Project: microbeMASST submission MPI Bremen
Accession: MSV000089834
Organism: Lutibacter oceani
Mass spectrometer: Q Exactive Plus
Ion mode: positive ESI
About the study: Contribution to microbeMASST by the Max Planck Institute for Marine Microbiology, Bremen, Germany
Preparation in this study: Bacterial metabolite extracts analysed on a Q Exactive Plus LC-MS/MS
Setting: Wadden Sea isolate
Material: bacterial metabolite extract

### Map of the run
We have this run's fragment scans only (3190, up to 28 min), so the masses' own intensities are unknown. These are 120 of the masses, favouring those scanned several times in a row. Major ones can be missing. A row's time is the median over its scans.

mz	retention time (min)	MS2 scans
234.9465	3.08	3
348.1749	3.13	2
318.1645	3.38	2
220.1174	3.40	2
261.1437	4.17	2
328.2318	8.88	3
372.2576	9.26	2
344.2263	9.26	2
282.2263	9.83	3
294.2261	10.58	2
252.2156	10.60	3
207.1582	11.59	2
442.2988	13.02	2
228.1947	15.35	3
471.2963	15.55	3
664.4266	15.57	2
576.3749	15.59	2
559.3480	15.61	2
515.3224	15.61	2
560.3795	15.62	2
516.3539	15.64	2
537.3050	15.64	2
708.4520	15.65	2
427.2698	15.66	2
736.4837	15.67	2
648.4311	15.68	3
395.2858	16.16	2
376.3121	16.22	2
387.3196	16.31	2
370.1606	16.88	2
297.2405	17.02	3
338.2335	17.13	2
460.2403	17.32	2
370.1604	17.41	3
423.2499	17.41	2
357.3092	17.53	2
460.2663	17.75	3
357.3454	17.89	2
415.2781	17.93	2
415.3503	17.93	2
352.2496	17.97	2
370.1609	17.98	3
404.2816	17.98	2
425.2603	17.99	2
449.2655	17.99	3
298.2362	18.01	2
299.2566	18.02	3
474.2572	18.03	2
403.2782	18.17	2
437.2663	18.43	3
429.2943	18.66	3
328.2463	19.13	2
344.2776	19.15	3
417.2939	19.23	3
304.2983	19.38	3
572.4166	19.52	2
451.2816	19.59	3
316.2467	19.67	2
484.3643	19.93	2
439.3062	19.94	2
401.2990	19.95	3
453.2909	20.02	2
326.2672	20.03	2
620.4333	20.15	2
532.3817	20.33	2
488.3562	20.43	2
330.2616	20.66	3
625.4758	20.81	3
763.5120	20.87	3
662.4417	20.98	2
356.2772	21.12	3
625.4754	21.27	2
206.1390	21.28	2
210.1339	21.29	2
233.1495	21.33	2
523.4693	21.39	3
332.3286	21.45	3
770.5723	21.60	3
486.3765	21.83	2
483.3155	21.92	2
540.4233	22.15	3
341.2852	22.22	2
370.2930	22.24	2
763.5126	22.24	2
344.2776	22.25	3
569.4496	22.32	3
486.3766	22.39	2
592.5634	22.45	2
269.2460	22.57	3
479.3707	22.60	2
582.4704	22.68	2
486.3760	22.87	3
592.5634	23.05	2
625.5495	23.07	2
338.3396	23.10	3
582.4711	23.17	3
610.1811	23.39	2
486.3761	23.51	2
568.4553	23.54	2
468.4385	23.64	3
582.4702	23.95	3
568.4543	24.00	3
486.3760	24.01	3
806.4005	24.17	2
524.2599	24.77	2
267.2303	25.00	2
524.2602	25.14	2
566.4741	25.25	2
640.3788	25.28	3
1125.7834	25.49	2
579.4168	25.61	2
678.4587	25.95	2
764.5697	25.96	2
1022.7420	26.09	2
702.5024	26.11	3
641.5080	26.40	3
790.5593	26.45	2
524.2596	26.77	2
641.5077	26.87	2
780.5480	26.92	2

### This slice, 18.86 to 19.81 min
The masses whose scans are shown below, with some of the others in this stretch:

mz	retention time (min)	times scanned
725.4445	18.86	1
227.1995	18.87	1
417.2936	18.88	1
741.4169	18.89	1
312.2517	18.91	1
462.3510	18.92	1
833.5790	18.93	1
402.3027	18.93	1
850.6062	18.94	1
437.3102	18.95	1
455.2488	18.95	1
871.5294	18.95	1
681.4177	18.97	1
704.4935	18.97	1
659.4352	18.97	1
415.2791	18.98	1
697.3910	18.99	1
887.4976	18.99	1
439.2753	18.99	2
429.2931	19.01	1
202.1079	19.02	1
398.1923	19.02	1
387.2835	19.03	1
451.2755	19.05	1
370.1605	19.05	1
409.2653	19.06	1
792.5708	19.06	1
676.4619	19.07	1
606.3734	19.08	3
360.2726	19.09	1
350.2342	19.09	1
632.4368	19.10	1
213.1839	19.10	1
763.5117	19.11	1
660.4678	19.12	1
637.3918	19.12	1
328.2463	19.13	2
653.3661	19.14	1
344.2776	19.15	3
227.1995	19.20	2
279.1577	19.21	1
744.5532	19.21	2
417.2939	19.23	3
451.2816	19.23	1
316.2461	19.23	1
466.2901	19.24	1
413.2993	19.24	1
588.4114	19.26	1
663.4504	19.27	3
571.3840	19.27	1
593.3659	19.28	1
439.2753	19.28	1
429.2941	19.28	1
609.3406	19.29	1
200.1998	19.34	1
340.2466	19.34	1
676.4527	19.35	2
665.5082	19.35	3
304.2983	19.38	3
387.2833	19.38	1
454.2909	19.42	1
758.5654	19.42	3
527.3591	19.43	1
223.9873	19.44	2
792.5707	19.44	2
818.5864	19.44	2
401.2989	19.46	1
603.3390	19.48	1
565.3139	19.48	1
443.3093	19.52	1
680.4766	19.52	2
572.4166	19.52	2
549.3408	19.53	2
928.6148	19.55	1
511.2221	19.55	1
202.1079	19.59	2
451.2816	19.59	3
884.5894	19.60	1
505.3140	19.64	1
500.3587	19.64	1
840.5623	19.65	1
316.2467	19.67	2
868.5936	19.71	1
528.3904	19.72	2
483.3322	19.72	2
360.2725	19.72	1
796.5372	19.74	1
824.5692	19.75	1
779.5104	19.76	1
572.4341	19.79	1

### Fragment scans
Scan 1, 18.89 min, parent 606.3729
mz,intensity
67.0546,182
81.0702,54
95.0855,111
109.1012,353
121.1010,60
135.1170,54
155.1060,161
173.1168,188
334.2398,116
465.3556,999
Composition C30H57NO9P+; not identified further.
Peaks: 67.0546 C5H7+; 81.0702 C6H9+; 95.0855 C7H11+; 109.1012 C8H13+; 121.1010 C9H13+; 135.1170 C10H15+; 155.1060 C9H15O2+; 173.1168 C9H17O3+; 465.3556 C28H49O5+

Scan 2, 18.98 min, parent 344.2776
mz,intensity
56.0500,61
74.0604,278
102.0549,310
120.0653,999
Composition C19H38NO4+; not identified further. Class: Carboxylic acids and derivatives.
Peaks: 56.0500 C3H6N+; 74.0604 C3H8NO+; 102.0549 C4H8NO2+; 120.0653 C4H10NO3+

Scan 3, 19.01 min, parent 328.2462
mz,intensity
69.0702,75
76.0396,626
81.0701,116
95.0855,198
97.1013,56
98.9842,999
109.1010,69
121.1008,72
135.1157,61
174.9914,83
Ion formula probably C18H34NO4+. Much of the strong signal is not assigned to this ion.

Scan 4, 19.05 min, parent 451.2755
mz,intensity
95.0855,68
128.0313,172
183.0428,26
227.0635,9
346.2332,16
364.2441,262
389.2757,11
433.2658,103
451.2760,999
Likely formula C22H40N2O6 ([M+Na]+, ion C22H40N2NaO6+).
Peaks: 95.0855 C7H11+; 128.0313 C3H7NNaO3+; 183.0428 C12H7O2+; 346.2332 C19H33NNaO3+; 364.2441 C19H35NNaO4+ (loss of C3H5NO2); 389.2757 C21H38N2NaO3+ (loss of CH2O3); 433.2658 C22H38N2NaO5+ (loss of H2O); 451.2760 C22H40N2NaO6+ (precursor)

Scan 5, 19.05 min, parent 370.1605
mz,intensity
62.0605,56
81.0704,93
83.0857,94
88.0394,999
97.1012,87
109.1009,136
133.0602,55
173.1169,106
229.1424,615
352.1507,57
Ion formula probably C14H29NO8P+.
Peaks: 62.0605 C2H8NO+; 81.0704 C6H9+; 83.0857 C6H11+; 88.0394 C3H6NO2+; 97.1012 C7H13+; 109.1009 C8H13+; 173.1169 C9H17O3+; 229.1424 C12H21O4+; 352.1507 C14H27NO7P+ (loss of H2O)

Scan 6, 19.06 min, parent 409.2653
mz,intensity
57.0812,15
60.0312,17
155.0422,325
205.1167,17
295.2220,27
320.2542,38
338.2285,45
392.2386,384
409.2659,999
Likely formula C20H38N2O5 ([M+Na]+, ion C20H38N2NaO5+). Class: Carboxylic acids and derivatives.
Peaks: 155.0422 C4H8N2NaO3+; 295.2220 C13H31N2O5+; 320.2542 C18H35NNaO2+ (loss of C2H3NO3); 338.2285 C17H33NNaO4+ (loss of C3H5NO); 392.2386 C20H35NNaO5+ (loss of NH3); 409.2659 C20H38N2NaO5+ (precursor)
Chance of each structure for C20H38N2O5 [M+Na]+: 0.16 3-hydroxyhexadecanoyl asparagine, CCCCCCCCCCCCCC(O)CC(=O)NC(CC(N)=O)C(=O)O (in silico); 0.04 NC(=O)CC(NC(=O)CCCCCCCCCCCCCCCO)C(=O)O (in silico); 0.03 CCCCCCCCCCCCC(O)CCC(=O)NC(CC(N)=O)C(=O)O (in silico); 0.77 other

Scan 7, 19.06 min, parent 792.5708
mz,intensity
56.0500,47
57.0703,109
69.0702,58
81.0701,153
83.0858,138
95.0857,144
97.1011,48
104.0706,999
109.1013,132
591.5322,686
Ion formula probably C42H83NO10P+.
Peaks: 56.0500 C3H6N+; 57.0703 C4H9+; 69.0702 C5H9+; 81.0701 C6H9+; 83.0858 C6H11+; 95.0857 C7H11+; 97.1011 C7H13+; 104.0706 C4H10NO2+; 109.1013 C8H13+; 591.5322 C38H71O4+

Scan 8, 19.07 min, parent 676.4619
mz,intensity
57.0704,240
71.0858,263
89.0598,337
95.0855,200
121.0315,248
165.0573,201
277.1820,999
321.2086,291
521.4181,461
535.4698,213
Ion formula probably C32H70NO11S+.
Peaks: 57.0704 C4H9+; 71.0858 C5H11+; 89.0598 C4H9O2+; 95.0855 C7H11+; 121.0315 C4H9O2S+; 165.0573 C6H13O3S+; 321.2086 C16H33O4S+

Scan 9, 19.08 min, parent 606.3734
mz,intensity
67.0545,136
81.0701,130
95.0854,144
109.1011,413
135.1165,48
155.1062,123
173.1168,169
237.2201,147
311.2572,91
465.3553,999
Composition C30H57NO9P+; not identified further.
Peaks: 67.0545 C5H7+; 81.0701 C6H9+; 95.0854 C7H11+; 109.1011 C8H13+; 135.1165 C10H15+; 155.1062 C9H15O2+; 173.1168 C9H17O3+; 237.2201 C16H29O+; 311.2572 C19H35O3+; 465.3553 C28H49O5+

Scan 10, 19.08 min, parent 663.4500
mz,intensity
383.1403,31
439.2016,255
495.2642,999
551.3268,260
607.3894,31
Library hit: Tris(2,4-di-tert-butylphenyl)phosphate; C42H63O4P; [M+H]+; CC(C)(C)c1ccc(OP(=O)(Oc2ccc(C(C)(C)C)cc2C(C)(C)C)Oc2ccc(C(C)(C)C)cc2C(C)(C)C)c(C(C)(C)C)c1.
Peaks: 383.1403 C22H24O4P+; 439.2016 C26H32O4P+; 495.2642 C30H40O4P+; 551.3268 C34H48O4P+; 607.3894 C38H56O4P+ (loss of C4H8)

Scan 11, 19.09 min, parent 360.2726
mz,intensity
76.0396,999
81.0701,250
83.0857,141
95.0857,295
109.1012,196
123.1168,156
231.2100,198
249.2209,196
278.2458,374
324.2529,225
Likely formula C19H37NO5 ([M+H]+, ion C19H38NO5+).
Peaks: 76.0396 C2H6NO2+; 81.0701 C6H9+; 83.0857 C6H11+; 95.0857 C7H11+; 109.1012 C8H13+; 123.1168 C9H15+; 231.2100 C17H27+; 249.2209 C17H29O+; 324.2529 C19H34NO3+ (loss of 2 H2O)

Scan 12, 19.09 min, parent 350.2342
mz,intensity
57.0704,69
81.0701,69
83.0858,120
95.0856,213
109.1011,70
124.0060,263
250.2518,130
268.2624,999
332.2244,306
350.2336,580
Likely formula C17H35NO4S ([M+H]+, ion C17H36NO4S+).
Peaks: 57.0704 C4H9+; 81.0701 C6H9+; 83.0858 C6H11+; 95.0856 C7H11+; 109.1011 C8H13+; 124.0060 C2H6NO3S+; 250.2518 C17H32N+; 268.2624 C17H34NO+ (loss of H2O3S); 332.2244 C17H34NO3S+ (loss of H2O); 350.2336 C17H36NO4S+ (precursor)

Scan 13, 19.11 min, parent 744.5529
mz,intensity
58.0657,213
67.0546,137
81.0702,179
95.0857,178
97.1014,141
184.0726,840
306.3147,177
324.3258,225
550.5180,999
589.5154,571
Composition C41H79NO8P+; not identified further. Class: Glycerophospholipids.
Peaks: 58.0657 C3H8N+; 67.0546 C5H7+; 81.0702 C6H9+; 95.0857 C7H11+; 97.1014 C7H13+; 184.0726 C5H15NO4P+; 306.3147 C21H40N+; 324.3258 C21H42NO+; 550.5180 C35H68NO3+

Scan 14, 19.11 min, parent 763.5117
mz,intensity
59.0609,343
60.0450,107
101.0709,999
By mass alone: 101.0709 C4H9N2O+, 60.0450 C2H6NO+, 59.0609 C2H7N2+.

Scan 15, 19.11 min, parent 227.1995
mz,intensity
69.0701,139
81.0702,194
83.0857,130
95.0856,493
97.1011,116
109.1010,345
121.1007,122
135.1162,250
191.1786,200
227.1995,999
Likely formula C14H26O2 ([M+H]+, ion C14H27O2+).
Peaks: 69.0701 C5H9+; 81.0702 C6H9+; 83.0857 C6H11+; 95.0856 C7H11+; 97.1011 C7H13+; 109.1010 C8H13+; 121.1007 C9H13+; 191.1786 C14H23+ (loss of 2 H2O); 227.1995 C14H27O2+ (precursor)
Chance of each structure for C14H26O2 [M+H]+: 0.06 oxacyclopentadecan-8-one, O=C1CCCCCCCOCCCCCC1; 0.05 14-hydroxytetradec-9-en-2-one, CC(=O)CCCCCCC=CCCCCO; 0.04 tetradeca-5,9-diene-1,14-diol, OCCCCC=CCCC=CCCCCO; 0.85 other

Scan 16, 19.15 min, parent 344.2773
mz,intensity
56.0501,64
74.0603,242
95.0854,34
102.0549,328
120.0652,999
Composition C19H38NO4+; not identified further. Class: Carboxylic acids and derivatives.
Peaks: 56.0501 C3H6N+; 74.0603 C3H8NO+; 102.0549 C4H8NO2+; 120.0652 C4H10NO3+

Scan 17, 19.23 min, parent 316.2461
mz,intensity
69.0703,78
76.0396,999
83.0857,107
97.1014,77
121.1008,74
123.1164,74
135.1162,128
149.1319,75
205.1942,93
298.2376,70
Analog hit: 3-hydroxytetradecanoyl glycine | CCCCCCCCCCCC(O)CC(=O)NCC(=O)O | [M+H]+ | delta +14.0157 | +CH2. Likely C17H33NO4, observed as [M+H]+. Suggests one more CH2 (methylated form or homolog).
Peaks: 69.0703 C5H9+; 76.0396 C2H6NO2+; 83.0857 C6H11+; 97.1014 C7H13+; 121.1008 C9H13+; 123.1164 C9H15+; 135.1162 C10H15+; 149.1319 C11H17+; 205.1942 C15H25+; 298.2376 C17H32NO3+ (loss of H2O)

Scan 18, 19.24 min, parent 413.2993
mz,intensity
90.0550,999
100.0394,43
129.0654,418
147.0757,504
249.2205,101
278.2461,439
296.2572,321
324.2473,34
By mass alone: 147.0757 C5H11N2O3+, 129.0654 C5H9N2O2+, 90.0550 C3H8NO2+.

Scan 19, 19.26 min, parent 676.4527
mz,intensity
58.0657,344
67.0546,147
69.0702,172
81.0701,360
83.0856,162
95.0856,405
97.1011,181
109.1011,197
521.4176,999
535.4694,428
By mass alone: 109.1011 C8H13+, 97.1011 C7H13+, 95.0856 C7H11+, 83.0856 C6H11+, 81.0701 C6H9+, 69.0702 C5H9+, 67.0546 C5H7+, 58.0657 C3H8N+. Candidate ion formulas, none certain: C35H67NO9P+ 0.33.

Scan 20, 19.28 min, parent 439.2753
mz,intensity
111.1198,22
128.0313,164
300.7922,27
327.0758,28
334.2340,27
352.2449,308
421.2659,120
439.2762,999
Likely formula C21H40N2O6 ([M+Na]+, ion C21H40N2NaO6+). Class: Carboxylic acids and derivatives.
Peaks: 128.0313 C3H7NNaO3+; 334.2340 C18H33NNaO3+; 352.2449 C18H35NNaO4+ (loss of C3H5NO2); 421.2659 C21H38N2NaO5+ (loss of H2O); 439.2762 C21H40N2NaO6+ (precursor)
Chance of each structure for C21H40N2O6 [M+Na]+: 0.07 CCCCCCCCCCCCCC(O)CC(=O)NCC(=O)NC(CO)C(=O)O (in silico); 0.05 CC(C)CCCCCCCCCCC(O)CC(=O)NCC(=O)NC(CO)C(=O)O (in silico); 0.88 other

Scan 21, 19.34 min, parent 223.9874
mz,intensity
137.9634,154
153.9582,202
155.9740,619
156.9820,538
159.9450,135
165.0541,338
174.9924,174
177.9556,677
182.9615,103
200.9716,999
Reads as inorganic or metal-containing ion.

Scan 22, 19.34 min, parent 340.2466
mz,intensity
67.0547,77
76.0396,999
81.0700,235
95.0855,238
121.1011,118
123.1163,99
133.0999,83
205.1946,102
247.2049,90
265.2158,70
Tentatively the lipid FA 17:2;O amide of glycine (C19H33NO4, [M+H]+).
Peaks: 67.0547 C5H7+; 76.0396 C2H6NO2+; 81.0700 C6H9+; 95.0855 C7H11+; 121.1011 C9H13+; 123.1163 C9H15+; 205.1946 C15H25+; 247.2049 C17H27O+ (loss of C2H7NO3); 265.2158 C17H29O2+ (loss of C2H5NO2)

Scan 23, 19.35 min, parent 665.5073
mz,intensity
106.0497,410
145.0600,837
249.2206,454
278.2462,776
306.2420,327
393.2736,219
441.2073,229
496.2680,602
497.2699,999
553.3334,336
Likely formula C38H68N2O7 ([M+H]+, ion C38H69N2O7+). Class: Carboxylic acids and derivatives.
Peaks: 106.0497 C3H8NO3+; 145.0600 C5H9N2O3+; 249.2206 C17H29O+; 278.2462 C18H32NO+; 306.2420 C19H32NO2+; 393.2736 C22H37N2O4+
Chance of each structure for C38H68N2O7 [M+H]+: 0.43 CCCCCCC=CCCCCCCCC(=O)OC(C=CCCCCCCC)CCCCCCC(=O)NCC(=O)NC(CO)C(=O)O; 0.57 other

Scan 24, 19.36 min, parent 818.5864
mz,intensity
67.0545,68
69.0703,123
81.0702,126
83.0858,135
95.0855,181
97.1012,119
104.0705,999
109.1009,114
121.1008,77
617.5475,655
By mass alone: 121.1008 C9H13+, 109.1009 C8H13+, 104.0705 C4H10NO2+, 97.1012 C7H13+, 95.0855 C7H11+, 83.0858 C6H11+, 81.0702 C6H9+, 69.0703 C5H9+, 67.0545 C5H7+.

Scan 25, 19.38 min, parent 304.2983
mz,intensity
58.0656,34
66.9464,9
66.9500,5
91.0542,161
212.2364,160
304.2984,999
[M]+ of C21H38N; probably Benzododecinium, CCCCCCCCCCCC[N+](C)(C)Cc1ccccc1 or a near isomer. Class: Benzene and substituted derivatives.
Peaks: 58.0656 C3H8N+; 91.0542 C7H7+; 212.2364 C14H30N+ (loss of C7H8); 304.2984 C21H38N+ (precursor)

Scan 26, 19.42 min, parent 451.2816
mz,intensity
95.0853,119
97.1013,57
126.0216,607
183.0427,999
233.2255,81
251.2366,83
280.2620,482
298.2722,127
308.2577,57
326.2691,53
By mass alone: 97.1013 C7H13+, 95.0853 C7H11+. Candidate ion formulas, none certain: C21H43N2O6S+ 0.21.

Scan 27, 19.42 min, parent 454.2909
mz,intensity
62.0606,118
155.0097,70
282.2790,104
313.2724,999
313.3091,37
[M+H]+ of LPE 16:0, C21H44NO7P (rule-based lipid annotation).
Peaks: 62.0606 C2H8NO+; 155.0097 C3H8O5P+; 282.2790 C18H36NO+; 313.2724 C19H37O3+

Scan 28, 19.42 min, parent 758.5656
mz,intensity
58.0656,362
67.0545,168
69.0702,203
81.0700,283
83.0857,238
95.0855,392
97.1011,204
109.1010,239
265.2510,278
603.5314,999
Likely formula C42H80NO8P ([M+H]+, ion C42H81NO8P+). Class: Glycerophospholipids.
Peaks: 58.0656 C3H8N+; 67.0545 C5H7+; 69.0702 C5H9+; 81.0700 C6H9+; 83.0857 C6H11+; 95.0855 C7H11+; 97.1011 C7H13+; 109.1010 C8H13+; 265.2510 C18H33O+; 603.5314 C39H71O4+

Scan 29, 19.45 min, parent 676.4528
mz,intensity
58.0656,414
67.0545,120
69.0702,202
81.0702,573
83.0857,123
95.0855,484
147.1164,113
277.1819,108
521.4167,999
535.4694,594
By mass alone: 147.1164 C11H15+, 95.0855 C7H11+, 83.0857 C6H11+, 81.0702 C6H9+, 69.0702 C5H9+, 67.0545 C5H7+, 58.0656 C3H8N+.

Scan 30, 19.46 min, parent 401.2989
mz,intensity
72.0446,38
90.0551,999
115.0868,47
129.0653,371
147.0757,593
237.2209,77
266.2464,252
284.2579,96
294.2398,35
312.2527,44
Likely formula C21H40N2O5 ([M+H]+, ion C21H41N2O5+).
Peaks: 90.0551 C3H8NO2+; 115.0868 C5H11N2O+; 129.0653 C5H9N2O2+; 147.0757 C5H11N2O3+; 237.2209 C16H29O+; 266.2464 C17H32NO+; 284.2579 C17H34NO2+; 312.2527 C18H34NO3+ (loss of C3H7NO2)
Chance of each structure for C21H40N2O5 [M+H]+: 0.14 CCCCCCCCCCCCCC(O)CC(=O)NCC(=O)NC(C)C(=O)O (in silico); 0.86 other

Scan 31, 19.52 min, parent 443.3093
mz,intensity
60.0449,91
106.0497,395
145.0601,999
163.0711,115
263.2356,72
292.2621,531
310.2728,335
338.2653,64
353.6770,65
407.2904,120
Likely formula C23H42N2O6 ([M+H]+, ion C23H43N2O6+). Class: Carboxylic acids and derivatives.
Peaks: 60.0449 C2H6NO+; 106.0497 C3H8NO3+; 145.0601 C5H9N2O3+; 163.0711 C5H11N2O4+; 263.2356 C18H31O+; 292.2621 C19H34NO+; 310.2728 C19H36NO2+; 407.2904 C23H39N2O4+ (loss of 2 H2O)

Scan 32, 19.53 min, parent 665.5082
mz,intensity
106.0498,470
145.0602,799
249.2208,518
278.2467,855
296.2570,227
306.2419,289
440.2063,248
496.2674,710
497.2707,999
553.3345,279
Likely formula C38H68N2O7 ([M+H]+, ion C38H69N2O7+).
Peaks: 106.0498 C3H8NO3+; 145.0602 C5H9N2O3+; 249.2208 C17H29O+; 278.2467 C18H32NO+; 296.2570 C18H34NO2+; 306.2419 C19H32NO2+
Chance of each structure for C38H68N2O7 [M+H]+: 0.43 CCCCCCC=CCCCCCCCC(=O)OC(C=CCCCCCCC)CCCCCCC(=O)NCC(=O)NC(CO)C(=O)O; 0.57 other

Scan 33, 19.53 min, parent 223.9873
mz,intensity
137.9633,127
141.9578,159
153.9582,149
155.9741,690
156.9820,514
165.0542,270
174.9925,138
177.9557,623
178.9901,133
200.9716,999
Reads as inorganic or metal-containing ion.

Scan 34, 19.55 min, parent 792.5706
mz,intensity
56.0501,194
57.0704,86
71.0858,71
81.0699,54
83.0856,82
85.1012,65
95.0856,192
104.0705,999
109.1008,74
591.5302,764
Ion formula probably C42H83NO10P+.
Peaks: 56.0501 C3H6N+; 57.0704 C4H9+; 71.0858 C5H11+; 81.0699 C6H9+; 83.0856 C6H11+; 85.1012 C6H13+; 95.0856 C7H11+; 104.0705 C4H10NO2+; 109.1008 C8H13+

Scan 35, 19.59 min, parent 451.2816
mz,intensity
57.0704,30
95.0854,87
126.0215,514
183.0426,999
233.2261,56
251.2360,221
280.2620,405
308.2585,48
By mass alone: 95.0854 C7H11+. Candidate ion formulas, none certain: C21H43N2O6S+ 0.14.

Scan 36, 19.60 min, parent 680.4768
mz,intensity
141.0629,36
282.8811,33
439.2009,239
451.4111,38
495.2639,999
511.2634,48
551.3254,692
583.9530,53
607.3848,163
Tentatively Tris(2,4-di-tert-butylphenyl)phosphate, CC(C)(C)c1ccc(OP(=O)(Oc2ccc(C(C)(C)C)cc2C(C)(C)C)Oc2ccc(C(C)(C)C)cc2C(C)(C)C)c(C(C)(C)C)c1 (C42H63O4P, [M+NH4]+). Class: Organic phosphoric acids and derivatives.
Peaks: 439.2009 C26H32O4P+; 495.2639 C30H40O4P+; 551.3254 C34H48O4P+
Chance of each structure for C42H63O4P [M+NH4]+: 0.62 Tris(2,4-di-tert-butylphenyl)phosphate, CC(C)(C)c1ccc(OP(=O)(Oc2ccc(C(C)(C)C)cc2C(C)(C)C)Oc2ccc(C(C)(C)C)cc2C(C)(C)C)c(C(C)(C)C)c1; 0.38 other

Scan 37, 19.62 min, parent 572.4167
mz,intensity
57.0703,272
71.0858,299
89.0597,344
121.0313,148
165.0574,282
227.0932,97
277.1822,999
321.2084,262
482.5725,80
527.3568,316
By mass alone: 89.0597 C4H9O2+, 71.0858 C5H11+, 57.0703 C4H9+. Often a marker: 89.0597 (polyethylene glycol unit); isomers are possible.

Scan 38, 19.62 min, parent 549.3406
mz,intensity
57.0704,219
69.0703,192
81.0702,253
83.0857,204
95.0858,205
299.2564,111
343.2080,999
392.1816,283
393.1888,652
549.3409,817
Ion formula probably C26H54NaO8S+. This ion alone may not settle the call.
Peaks: 57.0704 C4H9+; 69.0703 C5H9+; 81.0702 C6H9+; 83.0857 C6H11+; 95.0858 C7H11+; 299.2564 C18H35O3+; 343.2080 C16H32NaO6+; 549.3409 C26H54NaO8S+ (precursor)

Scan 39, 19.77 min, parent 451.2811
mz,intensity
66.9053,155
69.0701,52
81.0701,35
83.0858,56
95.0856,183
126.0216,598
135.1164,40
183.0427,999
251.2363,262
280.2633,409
By mass alone: 95.0856 C7H11+, 83.0858 C6H11+, 69.0701 C5H9+. Candidate ion formulas, none certain: C21H43N2O6S+ 0.12.

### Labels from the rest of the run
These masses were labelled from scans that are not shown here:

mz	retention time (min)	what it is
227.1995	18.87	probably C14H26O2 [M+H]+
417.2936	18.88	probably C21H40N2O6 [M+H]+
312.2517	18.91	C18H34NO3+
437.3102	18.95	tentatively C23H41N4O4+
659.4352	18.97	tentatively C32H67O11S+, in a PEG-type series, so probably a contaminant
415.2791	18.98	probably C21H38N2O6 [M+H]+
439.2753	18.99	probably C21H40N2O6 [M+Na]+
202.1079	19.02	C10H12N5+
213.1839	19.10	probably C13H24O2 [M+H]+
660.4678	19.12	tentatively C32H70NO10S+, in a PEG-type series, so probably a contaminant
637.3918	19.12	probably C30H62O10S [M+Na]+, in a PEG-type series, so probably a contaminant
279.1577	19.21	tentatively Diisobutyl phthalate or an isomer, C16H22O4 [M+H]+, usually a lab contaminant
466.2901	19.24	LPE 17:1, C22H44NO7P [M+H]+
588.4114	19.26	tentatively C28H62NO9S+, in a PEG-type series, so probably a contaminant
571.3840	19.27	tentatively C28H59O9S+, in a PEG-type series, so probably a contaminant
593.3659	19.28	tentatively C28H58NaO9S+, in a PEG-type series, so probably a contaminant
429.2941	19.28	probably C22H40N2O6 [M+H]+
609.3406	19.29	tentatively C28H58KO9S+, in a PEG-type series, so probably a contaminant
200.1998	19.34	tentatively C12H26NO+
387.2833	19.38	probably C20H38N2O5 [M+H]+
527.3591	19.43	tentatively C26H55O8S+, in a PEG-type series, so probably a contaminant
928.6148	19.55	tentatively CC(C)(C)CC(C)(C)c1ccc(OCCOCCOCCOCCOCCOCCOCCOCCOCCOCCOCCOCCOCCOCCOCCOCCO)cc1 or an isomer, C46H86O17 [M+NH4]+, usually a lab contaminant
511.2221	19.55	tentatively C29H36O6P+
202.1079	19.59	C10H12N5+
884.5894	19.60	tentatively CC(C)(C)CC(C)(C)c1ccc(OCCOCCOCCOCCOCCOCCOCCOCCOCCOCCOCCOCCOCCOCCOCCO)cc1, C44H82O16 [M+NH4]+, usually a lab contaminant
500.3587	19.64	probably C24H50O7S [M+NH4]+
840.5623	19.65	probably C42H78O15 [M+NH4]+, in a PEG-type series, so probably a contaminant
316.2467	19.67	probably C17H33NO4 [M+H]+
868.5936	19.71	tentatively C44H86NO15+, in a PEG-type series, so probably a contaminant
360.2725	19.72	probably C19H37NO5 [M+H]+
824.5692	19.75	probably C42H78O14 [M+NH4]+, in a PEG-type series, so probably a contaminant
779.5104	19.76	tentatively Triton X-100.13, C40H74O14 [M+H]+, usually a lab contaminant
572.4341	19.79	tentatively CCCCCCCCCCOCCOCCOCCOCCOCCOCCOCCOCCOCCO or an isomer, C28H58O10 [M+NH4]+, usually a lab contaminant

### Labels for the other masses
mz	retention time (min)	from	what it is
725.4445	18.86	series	likely an ethoxylated polymer, in a series with steps of C2H4O
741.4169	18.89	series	likely an ethoxylated polymer, in a series with steps of C2H4O
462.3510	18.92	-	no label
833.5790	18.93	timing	probably [2M+H]+ of the molecule that gives 417.2936 (C21H40N2O6)
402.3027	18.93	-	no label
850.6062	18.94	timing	probably [2M+NH4]+ of the molecule that gives 417.2936 (C21H40N2O6)
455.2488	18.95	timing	probably [M+K]+ of the molecule that gives 417.2936 (C21H40N2O6)
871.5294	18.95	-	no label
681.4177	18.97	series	likely an ethoxylated polymer, in a series with steps of C2H4O
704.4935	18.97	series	likely an ethoxylated polymer, in a series with steps of C2H4O
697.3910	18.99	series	likely an ethoxylated polymer, in a series with steps of C2H4O
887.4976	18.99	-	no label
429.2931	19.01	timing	probably [M+H]+ of the molecule that gives 451.2755 (C22H40N2O6)
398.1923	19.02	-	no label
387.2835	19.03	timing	probably [M+H]+ of the molecule that gives 409.2653 (C20H38N2O5)
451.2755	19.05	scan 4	probably C22H40N2O6 [M+Na]+
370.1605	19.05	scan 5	tentatively C14H29NO8P+
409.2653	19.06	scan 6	probably C20H38N2O5 [M+Na]+
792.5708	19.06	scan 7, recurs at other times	tentatively C42H83NO10P+ (perhaps background, or a peak's tail)
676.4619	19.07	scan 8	tentatively C32H70NO11S+, in a PEG-type series, so probably a contaminant
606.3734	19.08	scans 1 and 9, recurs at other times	C30H57NO9P+ (perhaps background, or a peak's tail)
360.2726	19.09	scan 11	probably C19H37NO5 [M+H]+
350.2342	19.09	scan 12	probably C17H35NO4S [M+H]+
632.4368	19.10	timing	probably [M+NH4]+ of the molecule that gives 637.3918 (C30H62O10S), in a PEG-type series, so probably a contaminant
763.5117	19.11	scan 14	no label
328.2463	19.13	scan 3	tentatively C18H34NO4+ (the spectrum may be mixed)
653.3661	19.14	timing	probably [M+K]+ of the molecule that gives 637.3918 (C30H62O10S), in a PEG-type series, so probably a contaminant
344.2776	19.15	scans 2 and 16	C19H38NO4+
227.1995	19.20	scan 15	probably C14H26O2 [M+H]+
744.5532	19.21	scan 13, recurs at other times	C41H79NO8P+ (perhaps background, or a peak's tail)
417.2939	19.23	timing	probably [M+H]+ of the molecule that gives 439.2753 (C21H40N2O6)
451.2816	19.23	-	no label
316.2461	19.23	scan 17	probably C17H33NO4 [M+H]+
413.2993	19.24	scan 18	no label
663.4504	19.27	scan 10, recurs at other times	putatively Tris(2,4-di-tert-butylphenyl)phosphate, C42H63O4P [M+H]+, usually a lab contaminant (perhaps background, or a peak's tail)
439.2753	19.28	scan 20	probably C21H40N2O6 [M+Na]+
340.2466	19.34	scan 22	tentatively FA 17:2;O amide of glycine, C19H33NO4 [M+H]+
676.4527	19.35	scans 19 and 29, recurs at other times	no label (perhaps background, or a peak's tail)
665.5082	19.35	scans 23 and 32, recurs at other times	probably C38H68N2O7 [M+H]+ (perhaps background, or a peak's tail)
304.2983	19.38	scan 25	likely Benzododecinium or an isomer, C21H38N [M]+, usually a lab contaminant
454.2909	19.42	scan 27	LPE 16:0, C21H44NO7P [M+H]+
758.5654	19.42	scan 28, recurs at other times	probably C42H80NO8P [M+H]+ (perhaps background, or a peak's tail)
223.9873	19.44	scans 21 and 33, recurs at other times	probably an inorganic or metal-containing ion (perhaps background, or a peak's tail)
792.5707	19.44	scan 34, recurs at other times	tentatively C42H83NO10P+ (perhaps background, or a peak's tail)
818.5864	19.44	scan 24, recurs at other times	no label (perhaps background, or a peak's tail)
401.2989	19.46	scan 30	probably C21H40N2O5 [M+H]+
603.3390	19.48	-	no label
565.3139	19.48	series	likely an ethoxylated polymer, in a series with steps of C2H4O
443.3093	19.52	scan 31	probably C23H42N2O6 [M+H]+
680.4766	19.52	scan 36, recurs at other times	tentatively Tris(2,4-di-tert-butylphenyl)phosphate, C42H63O4P [M+NH4]+, usually a lab contaminant (perhaps background, or a peak's tail)
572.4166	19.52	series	likely an ethoxylated polymer, in a series with steps of C2H4O
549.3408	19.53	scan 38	tentatively C26H54NaO8S+, in a PEG-type series, so probably a contaminant
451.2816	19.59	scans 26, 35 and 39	no label
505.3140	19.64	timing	probably [M+Na]+ of the molecule that gives 500.3587 (C24H50O7S)
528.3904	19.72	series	likely an ethoxylated polymer, in a series with steps of C2H4O
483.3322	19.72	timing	probably [M+H]+ of the molecule that gives 500.3587 (C24H50O7S)
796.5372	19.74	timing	probably [M+NH4]+ of the molecule that gives 779.5104 (tentatively Triton X-100.13), usually a lab contaminant

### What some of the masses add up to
- At 18.88 min, 4 masses probably come from one molecule, C21H40N2O6: 417.2936 [M+H]+, 455.2488 [M+K]+, 833.5790 [2M+H]+ and 850.6062 [2M+NH4]+.
- At 19.05 min, 2 masses probably come from one molecule, C22H40N2O6: 451.2755 [M+Na]+ and 429.2931 [M+H]+.
- At 19.06 min, 2 masses probably come from one molecule, C20H38N2O5: 409.2653 [M+Na]+ and 387.2835 [M+H]+.
- At 19.12 min, 3 masses probably come from one molecule, C30H62O10S, in a PEG-type series, so probably a contaminant: 637.3918 [M+Na]+, 632.4368 [M+NH4]+ and 653.3661 [M+K]+.
- At 19.28 min, 2 masses probably come from one molecule, C21H40N2O6: 439.2753 [M+Na]+ and 417.2939 [M+H]+.
- At 19.64 min, 3 masses probably come from one molecule, C24H50O7S: 500.3587 [M+NH4]+, 483.3322 [M+H]+ and 505.3140 [M+Na]+.
- At 19.76 min, 2 masses probably come from one molecule, tentatively Triton X-100.13 (C40H74O14), usually a lab contaminant: 779.5104 [M+H]+ and 796.5372 [M+NH4]+.